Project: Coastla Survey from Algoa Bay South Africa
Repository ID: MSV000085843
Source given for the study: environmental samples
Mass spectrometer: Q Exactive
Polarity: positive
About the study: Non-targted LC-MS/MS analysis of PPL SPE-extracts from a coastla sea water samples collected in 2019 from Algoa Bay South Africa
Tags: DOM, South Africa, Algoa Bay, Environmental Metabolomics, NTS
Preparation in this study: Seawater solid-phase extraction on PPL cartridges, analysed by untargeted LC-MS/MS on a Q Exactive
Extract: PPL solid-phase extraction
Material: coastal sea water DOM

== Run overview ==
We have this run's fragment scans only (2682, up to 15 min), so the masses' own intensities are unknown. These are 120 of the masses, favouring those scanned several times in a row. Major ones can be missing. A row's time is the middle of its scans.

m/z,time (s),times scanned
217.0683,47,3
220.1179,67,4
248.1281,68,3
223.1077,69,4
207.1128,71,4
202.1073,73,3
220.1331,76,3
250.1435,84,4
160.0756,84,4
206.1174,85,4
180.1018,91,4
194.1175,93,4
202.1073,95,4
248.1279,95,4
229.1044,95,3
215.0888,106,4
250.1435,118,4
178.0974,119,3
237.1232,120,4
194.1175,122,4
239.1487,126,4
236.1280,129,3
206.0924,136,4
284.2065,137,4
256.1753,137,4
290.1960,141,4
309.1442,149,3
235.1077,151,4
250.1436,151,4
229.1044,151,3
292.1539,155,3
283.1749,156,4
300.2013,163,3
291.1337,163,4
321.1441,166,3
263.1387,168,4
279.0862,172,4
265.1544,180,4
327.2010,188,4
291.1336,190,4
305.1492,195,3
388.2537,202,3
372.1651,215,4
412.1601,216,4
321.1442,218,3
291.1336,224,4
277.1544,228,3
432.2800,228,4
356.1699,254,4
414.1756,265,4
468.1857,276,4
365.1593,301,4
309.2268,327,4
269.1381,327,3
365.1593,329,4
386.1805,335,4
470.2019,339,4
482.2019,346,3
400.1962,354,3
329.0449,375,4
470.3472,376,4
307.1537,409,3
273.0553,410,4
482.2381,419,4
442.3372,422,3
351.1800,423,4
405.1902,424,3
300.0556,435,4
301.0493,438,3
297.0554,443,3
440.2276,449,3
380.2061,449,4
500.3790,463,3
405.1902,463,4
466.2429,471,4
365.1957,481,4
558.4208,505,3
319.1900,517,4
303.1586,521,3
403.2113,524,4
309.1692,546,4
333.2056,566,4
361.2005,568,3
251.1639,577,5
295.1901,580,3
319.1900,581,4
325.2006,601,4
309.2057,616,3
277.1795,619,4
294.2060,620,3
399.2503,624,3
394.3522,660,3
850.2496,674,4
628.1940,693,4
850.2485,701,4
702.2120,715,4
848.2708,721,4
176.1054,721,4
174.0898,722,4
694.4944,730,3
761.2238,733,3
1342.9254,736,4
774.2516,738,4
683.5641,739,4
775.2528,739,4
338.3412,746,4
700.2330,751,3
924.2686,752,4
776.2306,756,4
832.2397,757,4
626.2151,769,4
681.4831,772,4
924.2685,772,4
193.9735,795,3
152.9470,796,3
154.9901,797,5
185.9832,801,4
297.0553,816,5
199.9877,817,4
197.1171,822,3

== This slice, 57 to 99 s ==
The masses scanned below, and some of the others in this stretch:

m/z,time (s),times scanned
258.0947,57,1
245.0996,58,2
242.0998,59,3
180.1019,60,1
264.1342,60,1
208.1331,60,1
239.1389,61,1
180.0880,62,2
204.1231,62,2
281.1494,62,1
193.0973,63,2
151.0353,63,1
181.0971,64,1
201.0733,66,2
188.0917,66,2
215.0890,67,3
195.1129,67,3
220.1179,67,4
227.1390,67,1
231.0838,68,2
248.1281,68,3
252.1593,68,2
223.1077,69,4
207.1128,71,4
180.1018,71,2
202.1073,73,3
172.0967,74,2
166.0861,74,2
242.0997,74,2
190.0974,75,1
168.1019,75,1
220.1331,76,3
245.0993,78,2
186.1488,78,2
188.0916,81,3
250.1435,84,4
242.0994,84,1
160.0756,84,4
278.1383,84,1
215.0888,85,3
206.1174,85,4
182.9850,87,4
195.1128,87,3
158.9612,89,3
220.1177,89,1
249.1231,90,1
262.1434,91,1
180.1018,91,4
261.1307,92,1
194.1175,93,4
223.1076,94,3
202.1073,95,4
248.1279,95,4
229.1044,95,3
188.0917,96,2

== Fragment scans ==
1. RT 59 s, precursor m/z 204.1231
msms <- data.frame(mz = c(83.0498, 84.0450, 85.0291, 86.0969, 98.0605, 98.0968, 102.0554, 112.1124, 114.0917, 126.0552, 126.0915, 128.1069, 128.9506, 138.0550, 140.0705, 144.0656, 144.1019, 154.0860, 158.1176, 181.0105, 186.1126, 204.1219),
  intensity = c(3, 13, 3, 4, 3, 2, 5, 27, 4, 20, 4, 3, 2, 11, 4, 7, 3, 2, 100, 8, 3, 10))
The ion is C9H18NO4+. Estimated probability 1.00. Class: Carboxylic acids and derivatives.
Annotated peaks:
m/z 84.0450 C4H6NO+
m/z 102.0554 C4H8NO2+
m/z 112.1124 C7H14N+ loss of C2H4O4
m/z 126.0552 C6H8NO2+
m/z 126.0915 C7H12NO+ loss of C2H6O3
m/z 138.0550 C7H8NO2+
m/z 144.0656 C6H10NO3+ loss of C3H8O
m/z 158.1176 C8H16NO2+ loss of CH2O2
m/z 204.1219 C9H18NO4+ precursor

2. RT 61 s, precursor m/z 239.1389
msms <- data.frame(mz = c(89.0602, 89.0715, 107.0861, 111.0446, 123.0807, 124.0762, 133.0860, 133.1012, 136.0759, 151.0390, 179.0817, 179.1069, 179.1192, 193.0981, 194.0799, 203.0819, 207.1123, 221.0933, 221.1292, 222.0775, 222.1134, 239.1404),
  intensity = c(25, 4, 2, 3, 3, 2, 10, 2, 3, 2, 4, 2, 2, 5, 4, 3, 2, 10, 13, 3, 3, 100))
Ion C12H19N2O3+, likely [M+H]+ of C12H18N2O3; structure open. Estimated probability 0.77.
Annotated peaks:
m/z 89.0715 C3H9N2O+
m/z 107.0861 C8H11+
m/z 111.0446 C6H7O2+
m/z 124.0762 C7H10NO+
m/z 136.0759 C8H10NO+
m/z 151.0390 C8H7O3+ loss of C4H12N2
m/z 179.0817 C9H11N2O2+ loss of C3H8O
m/z 179.1069 C11H15O2+ loss of CH4N2O
m/z 193.0981 C10H13N2O2+ loss of C2H6O
m/z 207.1123 C11H15N2O2+ loss of CH4O
m/z 221.1292 C12H17N2O2+ loss of H2O
m/z 222.1134 C12H16NO3+ loss of NH3
m/z 239.1404 C12H19N2O3+ precursor

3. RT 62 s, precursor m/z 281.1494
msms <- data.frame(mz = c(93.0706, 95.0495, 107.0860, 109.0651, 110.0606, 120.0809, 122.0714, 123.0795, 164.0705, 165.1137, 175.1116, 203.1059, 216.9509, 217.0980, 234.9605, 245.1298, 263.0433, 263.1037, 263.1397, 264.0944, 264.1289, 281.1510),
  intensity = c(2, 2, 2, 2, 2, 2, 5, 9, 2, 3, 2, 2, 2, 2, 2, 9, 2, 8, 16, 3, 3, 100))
Ion formula probably C14H21N2O4+.

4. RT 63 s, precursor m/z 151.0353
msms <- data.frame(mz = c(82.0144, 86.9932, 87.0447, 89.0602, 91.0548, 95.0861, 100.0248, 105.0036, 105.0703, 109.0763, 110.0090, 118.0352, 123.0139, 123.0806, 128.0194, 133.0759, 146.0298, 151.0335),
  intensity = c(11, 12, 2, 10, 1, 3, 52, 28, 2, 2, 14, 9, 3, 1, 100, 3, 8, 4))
Likely magnesium adduct ion: MgC5H7N2O2+. Estimated probability 0.79.

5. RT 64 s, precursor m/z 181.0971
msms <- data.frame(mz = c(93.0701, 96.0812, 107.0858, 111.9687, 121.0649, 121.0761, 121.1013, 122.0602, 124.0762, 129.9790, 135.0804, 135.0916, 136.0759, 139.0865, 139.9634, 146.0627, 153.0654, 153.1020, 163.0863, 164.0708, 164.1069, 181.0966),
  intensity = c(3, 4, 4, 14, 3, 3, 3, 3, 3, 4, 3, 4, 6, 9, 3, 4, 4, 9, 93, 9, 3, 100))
The ion is C9H13N2O2+. Estimated probability 1.00.
Annotated peaks:
m/z 96.0812 C6H10N+ loss of C3H3NO2
m/z 107.0858 C8H11+ loss of CH2N2O2
m/z 136.0759 C8H10NO+ loss of CH3NO
m/z 139.0865 C7H11N2O+ loss of C2H2O
m/z 153.1020 C8H13N2O+ loss of CO
m/z 163.0863 C9H11N2O+ loss of H2O
m/z 164.0708 C9H10NO2+ loss of NH3
m/z 181.0966 C9H13N2O2+ precursor

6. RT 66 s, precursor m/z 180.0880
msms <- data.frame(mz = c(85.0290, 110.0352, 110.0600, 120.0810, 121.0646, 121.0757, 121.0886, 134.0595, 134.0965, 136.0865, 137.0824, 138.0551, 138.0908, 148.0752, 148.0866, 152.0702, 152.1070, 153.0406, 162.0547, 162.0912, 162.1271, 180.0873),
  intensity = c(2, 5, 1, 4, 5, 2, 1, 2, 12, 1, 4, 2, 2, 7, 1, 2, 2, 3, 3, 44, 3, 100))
Ion formula probably C7H10N5O+. A better scan would help confirm this.

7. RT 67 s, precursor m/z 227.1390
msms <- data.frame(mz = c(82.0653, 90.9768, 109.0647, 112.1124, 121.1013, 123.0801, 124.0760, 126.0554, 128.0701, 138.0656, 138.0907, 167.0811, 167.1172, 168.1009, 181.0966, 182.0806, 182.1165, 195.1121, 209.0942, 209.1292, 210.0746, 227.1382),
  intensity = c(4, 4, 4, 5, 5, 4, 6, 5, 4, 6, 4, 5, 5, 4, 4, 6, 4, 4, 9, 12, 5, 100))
The ion is C11H19N2O3+. Estimated probability 0.94.
Annotated peaks:
m/z 82.0653 C5H8N+
m/z 109.0647 C7H9O+
m/z 112.1124 C7H14N+
m/z 124.0760 C7H10NO+
m/z 126.0554 C6H8NO2+
m/z 128.0701 C6H10NO2+ loss of C5H9NO
m/z 138.0907 C8H12NO+ loss of C3H7NO2
m/z 167.0811 C8H11N2O2+ loss of C3H8O
m/z 167.1172 C9H15N2O+ loss of C2H4O2
m/z 181.0966 C9H13N2O2+ loss of C2H6O
m/z 182.0806 C9H12NO3+ loss of C2H7N
m/z 195.1121 C10H15N2O2+ loss of CH4O
m/z 209.1292 C11H17N2O2+ loss of H2O
m/z 227.1382 C11H19N2O3+ precursor

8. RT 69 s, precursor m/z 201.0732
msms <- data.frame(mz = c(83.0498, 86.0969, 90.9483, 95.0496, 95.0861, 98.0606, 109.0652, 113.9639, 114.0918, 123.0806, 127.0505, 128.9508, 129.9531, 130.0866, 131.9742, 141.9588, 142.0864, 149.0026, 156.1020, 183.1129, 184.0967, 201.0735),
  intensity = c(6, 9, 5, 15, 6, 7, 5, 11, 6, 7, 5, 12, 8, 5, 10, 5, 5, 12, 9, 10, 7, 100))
Small ions: 127.0505 C5H7N2O2+. No formula scored well. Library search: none.

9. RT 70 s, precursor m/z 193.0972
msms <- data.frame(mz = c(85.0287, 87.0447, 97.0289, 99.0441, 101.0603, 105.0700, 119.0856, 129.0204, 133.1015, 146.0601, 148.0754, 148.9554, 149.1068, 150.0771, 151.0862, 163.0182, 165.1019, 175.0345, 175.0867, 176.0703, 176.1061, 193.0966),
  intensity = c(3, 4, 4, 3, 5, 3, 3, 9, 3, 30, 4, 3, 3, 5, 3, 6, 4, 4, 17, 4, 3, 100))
The ion is C10H13N2O2+. Estimated probability 0.94.
Annotated peaks:
m/z 85.0287 C4H5O2+
m/z 87.0447 C4H7O2+
m/z 97.0289 C5H5O2+ loss of C5H8N2
m/z 99.0441 C5H7O2+ loss of C5H6N2
m/z 101.0603 C5H9O2+ loss of C5H4N2
m/z 105.0700 C8H9+ loss of C2H4N2O2
m/z 119.0856 C9H11+ loss of CH2N2O2
m/z 146.0601 C9H8NO+ loss of CH5NO
m/z 148.0754 C9H10NO+ loss of CH3NO
m/z 149.1068 C9H13N2+ loss of CO2
m/z 151.0862 C8H11N2O+ loss of C2H2O
m/z 165.1019 C9H13N2O+ loss of CO
m/z 175.0867 C10H11N2O+ loss of H2O
m/z 176.0703 C10H10NO2+ loss of NH3
m/z 193.0966 C10H13N2O2+ precursor

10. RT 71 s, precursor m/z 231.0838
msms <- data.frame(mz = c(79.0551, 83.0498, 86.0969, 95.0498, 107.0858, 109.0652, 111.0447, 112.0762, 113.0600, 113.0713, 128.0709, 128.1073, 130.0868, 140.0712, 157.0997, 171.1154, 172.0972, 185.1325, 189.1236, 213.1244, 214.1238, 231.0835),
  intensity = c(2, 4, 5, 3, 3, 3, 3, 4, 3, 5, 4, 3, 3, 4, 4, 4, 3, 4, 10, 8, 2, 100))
Small ions: 128.0709 C6H10NO2+, 113.0713 C5H9N2O+, 112.0762 C6H10NO+, 107.0858 C8H11+. No formula scored well. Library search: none.

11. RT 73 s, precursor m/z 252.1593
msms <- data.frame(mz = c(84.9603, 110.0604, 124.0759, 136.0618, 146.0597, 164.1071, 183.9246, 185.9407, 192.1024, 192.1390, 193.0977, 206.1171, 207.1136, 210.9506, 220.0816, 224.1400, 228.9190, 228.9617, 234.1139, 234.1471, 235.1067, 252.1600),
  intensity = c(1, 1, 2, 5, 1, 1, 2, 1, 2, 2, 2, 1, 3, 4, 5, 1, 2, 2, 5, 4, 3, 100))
Ion formula probably C14H22NO3+.

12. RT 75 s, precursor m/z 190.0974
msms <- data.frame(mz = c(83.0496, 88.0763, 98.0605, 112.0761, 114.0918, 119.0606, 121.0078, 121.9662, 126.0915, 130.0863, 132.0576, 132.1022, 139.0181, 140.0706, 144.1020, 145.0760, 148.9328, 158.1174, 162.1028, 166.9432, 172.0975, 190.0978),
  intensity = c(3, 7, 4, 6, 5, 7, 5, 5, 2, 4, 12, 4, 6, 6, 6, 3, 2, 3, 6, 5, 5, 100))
Ion formula probably C10H12N3O+.

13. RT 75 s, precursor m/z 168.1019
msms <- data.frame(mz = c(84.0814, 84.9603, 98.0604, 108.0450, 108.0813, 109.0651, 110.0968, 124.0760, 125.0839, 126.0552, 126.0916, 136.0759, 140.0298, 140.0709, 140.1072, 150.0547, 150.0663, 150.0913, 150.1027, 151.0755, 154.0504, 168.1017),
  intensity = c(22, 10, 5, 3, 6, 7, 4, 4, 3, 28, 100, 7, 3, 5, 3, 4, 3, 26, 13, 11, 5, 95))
The ion is C9H14NO2+. Estimated probability 1.00.
Annotated peaks:
m/z 84.0814 C5H10N+ loss of C4H4O2
m/z 98.0604 C5H8NO+ loss of C4H6O
m/z 108.0813 C7H10N+ loss of C2H4O2
m/z 109.0651 C7H9O+ loss of C2H5NO
m/z 110.0968 C7H12N+ loss of C2H2O2
m/z 124.0760 C7H10NO+ loss of C2H4O
m/z 126.0552 C6H8NO2+ loss of C3H6
m/z 126.0916 C7H12NO+ loss of C2H2O
m/z 136.0759 C8H10NO+ loss of CH4O
m/z 140.0709 C7H10NO2+ loss of C2H4
m/z 150.0913 C9H12NO+ loss of H2O
m/z 151.0755 C9H11O2+ loss of NH3
m/z 168.1017 C9H14NO2+ precursor

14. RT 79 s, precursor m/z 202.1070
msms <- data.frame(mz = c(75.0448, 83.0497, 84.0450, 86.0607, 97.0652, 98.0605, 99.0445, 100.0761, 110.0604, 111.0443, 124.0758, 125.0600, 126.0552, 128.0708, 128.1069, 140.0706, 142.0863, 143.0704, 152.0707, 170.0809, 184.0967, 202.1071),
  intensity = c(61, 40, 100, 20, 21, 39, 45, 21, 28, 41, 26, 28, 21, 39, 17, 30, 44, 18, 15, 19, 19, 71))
The ion is C9H16NO4+. Estimated probability 1.00.
Annotated peaks:
m/z 75.0448 C3H7O2+
m/z 83.0497 C5H7O+
m/z 84.0450 C4H6NO+
m/z 86.0607 C4H8NO+
m/z 97.0652 C6H9O+
m/z 98.0605 C5H8NO+
m/z 99.0445 C5H7O2+
m/z 100.0761 C5H10NO+
m/z 110.0604 C6H8NO+ loss of C3H8O3
m/z 111.0443 C6H7O2+ loss of C3H9NO2
m/z 124.0758 C7H10NO+ loss of C2H6O3
m/z 125.0600 C7H9O2+ loss of C2H7NO2
m/z 126.0552 C6H8NO2+ loss of C3H8O2
m/z 128.0708 C6H10NO2+ loss of C3H6O2
m/z 128.1069 C7H14NO+ loss of C2H2O3
m/z 140.0706 C7H10NO2+ loss of C2H6O2
m/z 142.0863 C7H12NO2+ loss of C2H4O2
m/z 143.0704 C7H11O3+ loss of C2H5NO
m/z 152.0707 C8H10NO2+
m/z 170.0809 C8H12NO3+ loss of CH4O
m/z 184.0967 C9H14NO3+ loss of H2O
m/z 202.1071 C9H16NO4+ precursor

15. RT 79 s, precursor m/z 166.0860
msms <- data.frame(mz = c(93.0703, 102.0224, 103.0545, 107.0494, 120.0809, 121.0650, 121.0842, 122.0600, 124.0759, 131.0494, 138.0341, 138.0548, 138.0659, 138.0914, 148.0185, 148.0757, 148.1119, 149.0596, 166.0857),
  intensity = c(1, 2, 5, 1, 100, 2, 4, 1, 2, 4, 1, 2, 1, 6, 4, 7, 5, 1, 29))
The ion is C9H12NO2+. Estimated probability 1.00. Class: Carboxylic acids and derivatives.
Annotated peaks:
m/z 103.0545 C8H7+ loss of CH5NO2
m/z 120.0809 C8H10N+ loss of CH2O2
m/z 138.0914 C8H12NO+ loss of CO
m/z 148.0757 C9H10NO+ loss of H2O
m/z 166.0857 C9H12NO2+ precursor

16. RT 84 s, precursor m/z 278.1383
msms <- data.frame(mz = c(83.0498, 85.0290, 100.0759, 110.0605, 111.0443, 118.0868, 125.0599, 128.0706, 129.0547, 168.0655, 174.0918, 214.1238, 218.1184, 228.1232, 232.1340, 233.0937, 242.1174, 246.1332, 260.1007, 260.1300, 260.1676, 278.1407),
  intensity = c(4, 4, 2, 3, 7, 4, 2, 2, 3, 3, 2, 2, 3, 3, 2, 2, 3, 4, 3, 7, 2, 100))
Losses from the precursor: 2 H2O to 242.1174, CH2O2 to 232.1340, C2H4O2 to 218.1184, CH2O2 + H2O to 214.1238. Small ions: 168.0655 C8H10NO3+, 129.0547 C6H9O3+, 128.0706 C6H10NO2+, 125.0599 C7H9O2+, 118.0868 C5H12NO2+, 111.0443 C6H7O2+, 110.0605 C6H8NO+, 100.0759 C5H10NO+. No formula scored well. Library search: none.

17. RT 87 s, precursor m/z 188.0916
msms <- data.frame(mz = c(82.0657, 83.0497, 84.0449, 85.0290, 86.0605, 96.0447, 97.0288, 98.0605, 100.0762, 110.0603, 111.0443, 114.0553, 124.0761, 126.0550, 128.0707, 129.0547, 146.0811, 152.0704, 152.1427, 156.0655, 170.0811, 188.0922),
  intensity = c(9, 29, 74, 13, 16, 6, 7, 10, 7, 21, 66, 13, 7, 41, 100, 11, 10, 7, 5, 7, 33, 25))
The ion is C8H14NO4+. Estimated probability 1.00. Class: Organooxygen compounds. Possibly formed in the source.
Annotated peaks:
m/z 82.0657 C5H8N+
m/z 83.0497 C5H7O+
m/z 84.0449 C4H6NO+
m/z 85.0290 C4H5O2+
m/z 86.0605 C4H8NO+
m/z 96.0447 C5H6NO+ loss of C3H8O3
m/z 97.0288 C5H5O2+ loss of C3H9NO2
m/z 98.0605 C5H8NO+ loss of C3H6O3
m/z 100.0762 C5H10NO+ loss of C3H4O3
m/z 110.0603 C6H8NO+ loss of C2H6O3
m/z 111.0443 C6H7O2+ loss of C2H7NO2
m/z 114.0553 C5H8NO2+ loss of C3H6O2
m/z 124.0761 C7H10NO+ loss of CH2O2 + H2O
m/z 126.0550 C6H8NO2+ loss of C2H6O2
m/z 128.0707 C6H10NO2+ loss of C2H4O2
m/z 129.0547 C6H9O3+ loss of C2H5NO
m/z 146.0811 C6H12NO3+ loss of C2H2O
m/z 152.0704 C8H10NO2+ loss of 2 H2O
m/z 156.0655 C7H10NO3+ loss of CH4O
m/z 170.0811 C8H12NO3+ loss of H2O
m/z 188.0922 C8H14NO4+ precursor

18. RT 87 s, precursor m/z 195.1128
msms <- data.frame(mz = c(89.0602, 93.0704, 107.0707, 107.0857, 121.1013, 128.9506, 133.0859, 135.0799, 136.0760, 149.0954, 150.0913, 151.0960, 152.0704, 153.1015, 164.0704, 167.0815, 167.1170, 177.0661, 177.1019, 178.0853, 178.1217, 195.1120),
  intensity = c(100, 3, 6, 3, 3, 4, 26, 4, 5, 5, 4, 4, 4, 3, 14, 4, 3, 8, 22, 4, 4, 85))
The ion is C10H15N2O2+. Estimated probability 0.99.
Annotated peaks:
m/z 136.0760 C8H10NO+ loss of C2H5NO
m/z 150.0913 C9H12NO+ loss of CH3NO
m/z 164.0704 C9H10NO2+ loss of CH5N
m/z 177.1019 C10H13N2O+ loss of H2O
m/z 195.1120 C10H15N2O2+ precursor

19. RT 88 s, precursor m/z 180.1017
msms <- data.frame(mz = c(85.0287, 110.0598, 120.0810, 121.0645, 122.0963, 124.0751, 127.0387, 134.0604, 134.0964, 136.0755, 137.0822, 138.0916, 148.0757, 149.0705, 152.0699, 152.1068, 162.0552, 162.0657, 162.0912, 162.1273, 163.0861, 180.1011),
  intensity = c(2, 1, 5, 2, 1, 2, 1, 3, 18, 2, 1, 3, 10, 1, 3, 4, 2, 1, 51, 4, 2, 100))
Ion C10H14NO2+, likely [M+H]+ of C10H13NO2; structure open. Estimated probability 0.84.
Annotated peaks:
m/z 85.0287 C4H5O2+ loss of C6H9N
m/z 120.0810 C8H10N+ loss of C2H4O2
m/z 121.0645 C8H9O+ loss of C2H5NO
m/z 134.0604 C8H8NO+ loss of C2H6O
m/z 134.0964 C9H12N+ loss of CH2O2
m/z 138.0916 C8H12NO+ loss of C2H2O
m/z 148.0757 C9H10NO+ loss of CH4O
m/z 152.0699 C8H10NO2+ loss of C2H4
m/z 152.1068 C9H14NO+ loss of CO
m/z 162.0912 C10H12NO+ loss of H2O
m/z 180.1011 C10H14NO2+ precursor

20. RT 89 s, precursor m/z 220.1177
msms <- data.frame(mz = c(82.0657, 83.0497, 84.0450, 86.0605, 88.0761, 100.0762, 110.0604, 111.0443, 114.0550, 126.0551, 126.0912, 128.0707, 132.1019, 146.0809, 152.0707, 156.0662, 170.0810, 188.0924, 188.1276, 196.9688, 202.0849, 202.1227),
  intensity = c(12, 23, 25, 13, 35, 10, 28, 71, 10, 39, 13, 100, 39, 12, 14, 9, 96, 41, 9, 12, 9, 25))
Ion C9H18NO5+, likely [M+H]+ of C9H17NO5; structure open. Estimated probability 0.96. Class: Organooxygen compounds.
Annotated peaks:
m/z 82.0657 C5H8N+
m/z 83.0497 C5H7O+
m/z 84.0450 C4H6NO+
m/z 86.0605 C4H8NO+
m/z 88.0761 C4H10NO+
m/z 100.0762 C5H10NO+
m/z 110.0604 C6H8NO+
m/z 111.0443 C6H7O2+
m/z 114.0550 C5H8NO2+
m/z 126.0551 C6H8NO2+
m/z 126.0912 C7H12NO+ loss of C2H6O4
m/z 128.0707 C6H10NO2+ loss of C3H8O3
m/z 132.1019 C6H14NO2+ loss of C3H4O3
m/z 146.0809 C6H12NO3+ loss of C3H6O2
m/z 152.0707 C8H10NO2+
m/z 156.0662 C7H10NO3+
m/z 170.0810 C8H12NO3+
m/z 188.0924 C8H14NO4+ loss of CH4O

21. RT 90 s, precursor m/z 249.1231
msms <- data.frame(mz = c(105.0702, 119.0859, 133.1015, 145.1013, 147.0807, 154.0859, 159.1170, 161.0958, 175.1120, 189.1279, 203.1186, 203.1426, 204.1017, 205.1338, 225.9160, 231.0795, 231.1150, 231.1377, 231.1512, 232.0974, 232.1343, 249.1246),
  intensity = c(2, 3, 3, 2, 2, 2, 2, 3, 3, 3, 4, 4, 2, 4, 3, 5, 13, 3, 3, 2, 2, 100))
Ion formula probably C13H17N2O3+. Estimated probability 0.57.
Annotated peaks:
m/z 105.0702 C8H9+
m/z 119.0859 C9H11+
m/z 147.0807 C10H11O+
m/z 154.0859 C8H12NO2+ loss of C5H5NO
m/z 159.1170 C12H15+ loss of CH2N2O3
m/z 175.1120 C12H15O+ loss of CH2N2O2
m/z 203.1186 C12H15N2O+ loss of CH2O2
m/z 204.1017 C12H14NO2+ loss of CH3NO
m/z 205.1338 C12H17N2O+ loss of CO2
m/z 232.0974 C13H14NO3+ loss of NH3
m/z 249.1246 C13H17N2O3+ precursor

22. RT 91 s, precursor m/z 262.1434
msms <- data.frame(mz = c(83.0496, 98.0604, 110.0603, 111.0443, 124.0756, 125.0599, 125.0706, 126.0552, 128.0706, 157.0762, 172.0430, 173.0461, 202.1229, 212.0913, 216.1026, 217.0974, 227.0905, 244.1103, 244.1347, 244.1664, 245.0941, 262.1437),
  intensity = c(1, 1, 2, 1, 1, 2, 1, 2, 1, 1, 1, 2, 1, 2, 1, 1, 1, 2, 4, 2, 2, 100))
The ion is C15H20NO3+. Estimated probability 0.98.
Annotated peaks:
m/z 83.0496 C5H7O+
m/z 98.0604 C5H8NO+
m/z 110.0603 C6H8NO+
m/z 111.0443 C6H7O2+
m/z 124.0756 C7H10NO+
m/z 125.0599 C7H9O2+
m/z 126.0552 C6H8NO2+
m/z 128.0706 C6H10NO2+
m/z 202.1229 C13H16NO+ loss of C2H4O2
m/z 216.1026 C13H14NO2+ loss of C2H6O
m/z 244.1103 C15H16O3+•
m/z 262.1437 C15H20NO3+ precursor

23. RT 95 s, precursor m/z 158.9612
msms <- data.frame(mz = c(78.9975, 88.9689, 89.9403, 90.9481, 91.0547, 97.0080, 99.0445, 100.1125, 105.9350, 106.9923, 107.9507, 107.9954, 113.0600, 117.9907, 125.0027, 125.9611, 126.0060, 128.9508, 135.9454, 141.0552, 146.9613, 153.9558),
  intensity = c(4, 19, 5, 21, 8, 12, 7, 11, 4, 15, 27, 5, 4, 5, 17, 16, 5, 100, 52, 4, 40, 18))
Reads as inorganic or metal-containing ion. Estimated probability 0.80.

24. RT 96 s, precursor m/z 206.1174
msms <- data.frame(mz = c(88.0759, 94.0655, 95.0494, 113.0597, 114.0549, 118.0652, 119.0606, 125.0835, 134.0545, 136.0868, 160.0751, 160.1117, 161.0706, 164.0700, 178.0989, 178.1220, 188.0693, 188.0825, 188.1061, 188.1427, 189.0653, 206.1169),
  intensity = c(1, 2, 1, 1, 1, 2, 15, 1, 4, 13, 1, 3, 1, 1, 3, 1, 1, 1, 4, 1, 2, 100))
Ion formula probably C12H16NO2+.

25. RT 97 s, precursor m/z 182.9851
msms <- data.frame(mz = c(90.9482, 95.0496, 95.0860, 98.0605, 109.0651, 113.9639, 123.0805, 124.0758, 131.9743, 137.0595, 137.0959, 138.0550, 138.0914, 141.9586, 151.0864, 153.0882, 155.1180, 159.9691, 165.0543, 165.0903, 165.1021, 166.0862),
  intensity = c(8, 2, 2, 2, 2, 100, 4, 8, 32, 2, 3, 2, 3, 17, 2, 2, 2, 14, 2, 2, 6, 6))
Likely iron adduct ion: FeC5H7N2O2+. A better scan would help confirm this. Estimated probability 0.84.

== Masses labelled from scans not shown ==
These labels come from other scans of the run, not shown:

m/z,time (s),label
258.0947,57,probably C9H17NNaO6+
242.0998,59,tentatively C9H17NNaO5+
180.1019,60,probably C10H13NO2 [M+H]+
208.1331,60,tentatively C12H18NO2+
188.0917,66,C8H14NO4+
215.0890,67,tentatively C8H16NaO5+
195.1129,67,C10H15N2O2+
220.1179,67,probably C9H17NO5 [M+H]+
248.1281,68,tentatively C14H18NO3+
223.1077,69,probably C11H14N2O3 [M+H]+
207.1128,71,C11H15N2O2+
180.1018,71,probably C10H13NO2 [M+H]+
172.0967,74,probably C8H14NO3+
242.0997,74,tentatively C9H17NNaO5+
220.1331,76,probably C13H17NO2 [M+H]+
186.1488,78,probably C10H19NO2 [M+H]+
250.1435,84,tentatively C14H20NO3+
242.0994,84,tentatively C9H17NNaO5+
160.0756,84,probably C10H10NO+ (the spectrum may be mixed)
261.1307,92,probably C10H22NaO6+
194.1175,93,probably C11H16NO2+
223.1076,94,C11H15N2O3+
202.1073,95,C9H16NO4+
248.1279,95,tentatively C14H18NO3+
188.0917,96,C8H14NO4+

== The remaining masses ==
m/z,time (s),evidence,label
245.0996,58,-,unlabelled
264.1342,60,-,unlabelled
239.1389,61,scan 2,probably C12H18N2O3 [M+H]+
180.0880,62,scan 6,tentatively C7H10N5O+
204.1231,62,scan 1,C9H18NO4+
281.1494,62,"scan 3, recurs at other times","tentatively C14H21N2O4+ (perhaps background, or a peak's tail)"
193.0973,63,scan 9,C10H13N2O2+
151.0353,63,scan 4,probably a magnesium adduct ion
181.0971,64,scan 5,C9H13N2O2+
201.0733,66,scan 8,unlabelled
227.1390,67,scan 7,C11H19N2O3+
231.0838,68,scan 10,unlabelled
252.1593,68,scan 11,tentatively C14H22NO3+
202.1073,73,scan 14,C9H16NO4+
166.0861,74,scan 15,C9H12NO2+
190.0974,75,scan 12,tentatively C10H12N3O+
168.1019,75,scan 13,C9H14NO2+
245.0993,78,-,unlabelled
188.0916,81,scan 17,C8H14NO4+
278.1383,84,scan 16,unlabelled
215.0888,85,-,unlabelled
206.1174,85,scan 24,tentatively C12H16NO2+
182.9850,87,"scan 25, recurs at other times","probably an iron adduct ion (perhaps background, or a peak's tail)"
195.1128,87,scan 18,C10H15N2O2+
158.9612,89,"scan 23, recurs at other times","probably an inorganic or metal-containing ion (perhaps background, or a peak's tail)"
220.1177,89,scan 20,probably C9H17NO5 [M+H]+
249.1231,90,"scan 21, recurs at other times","tentatively C13H17N2O3+ (perhaps background, or a peak's tail)"
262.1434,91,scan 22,C15H20NO3+
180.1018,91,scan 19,probably C10H13NO2 [M+H]+
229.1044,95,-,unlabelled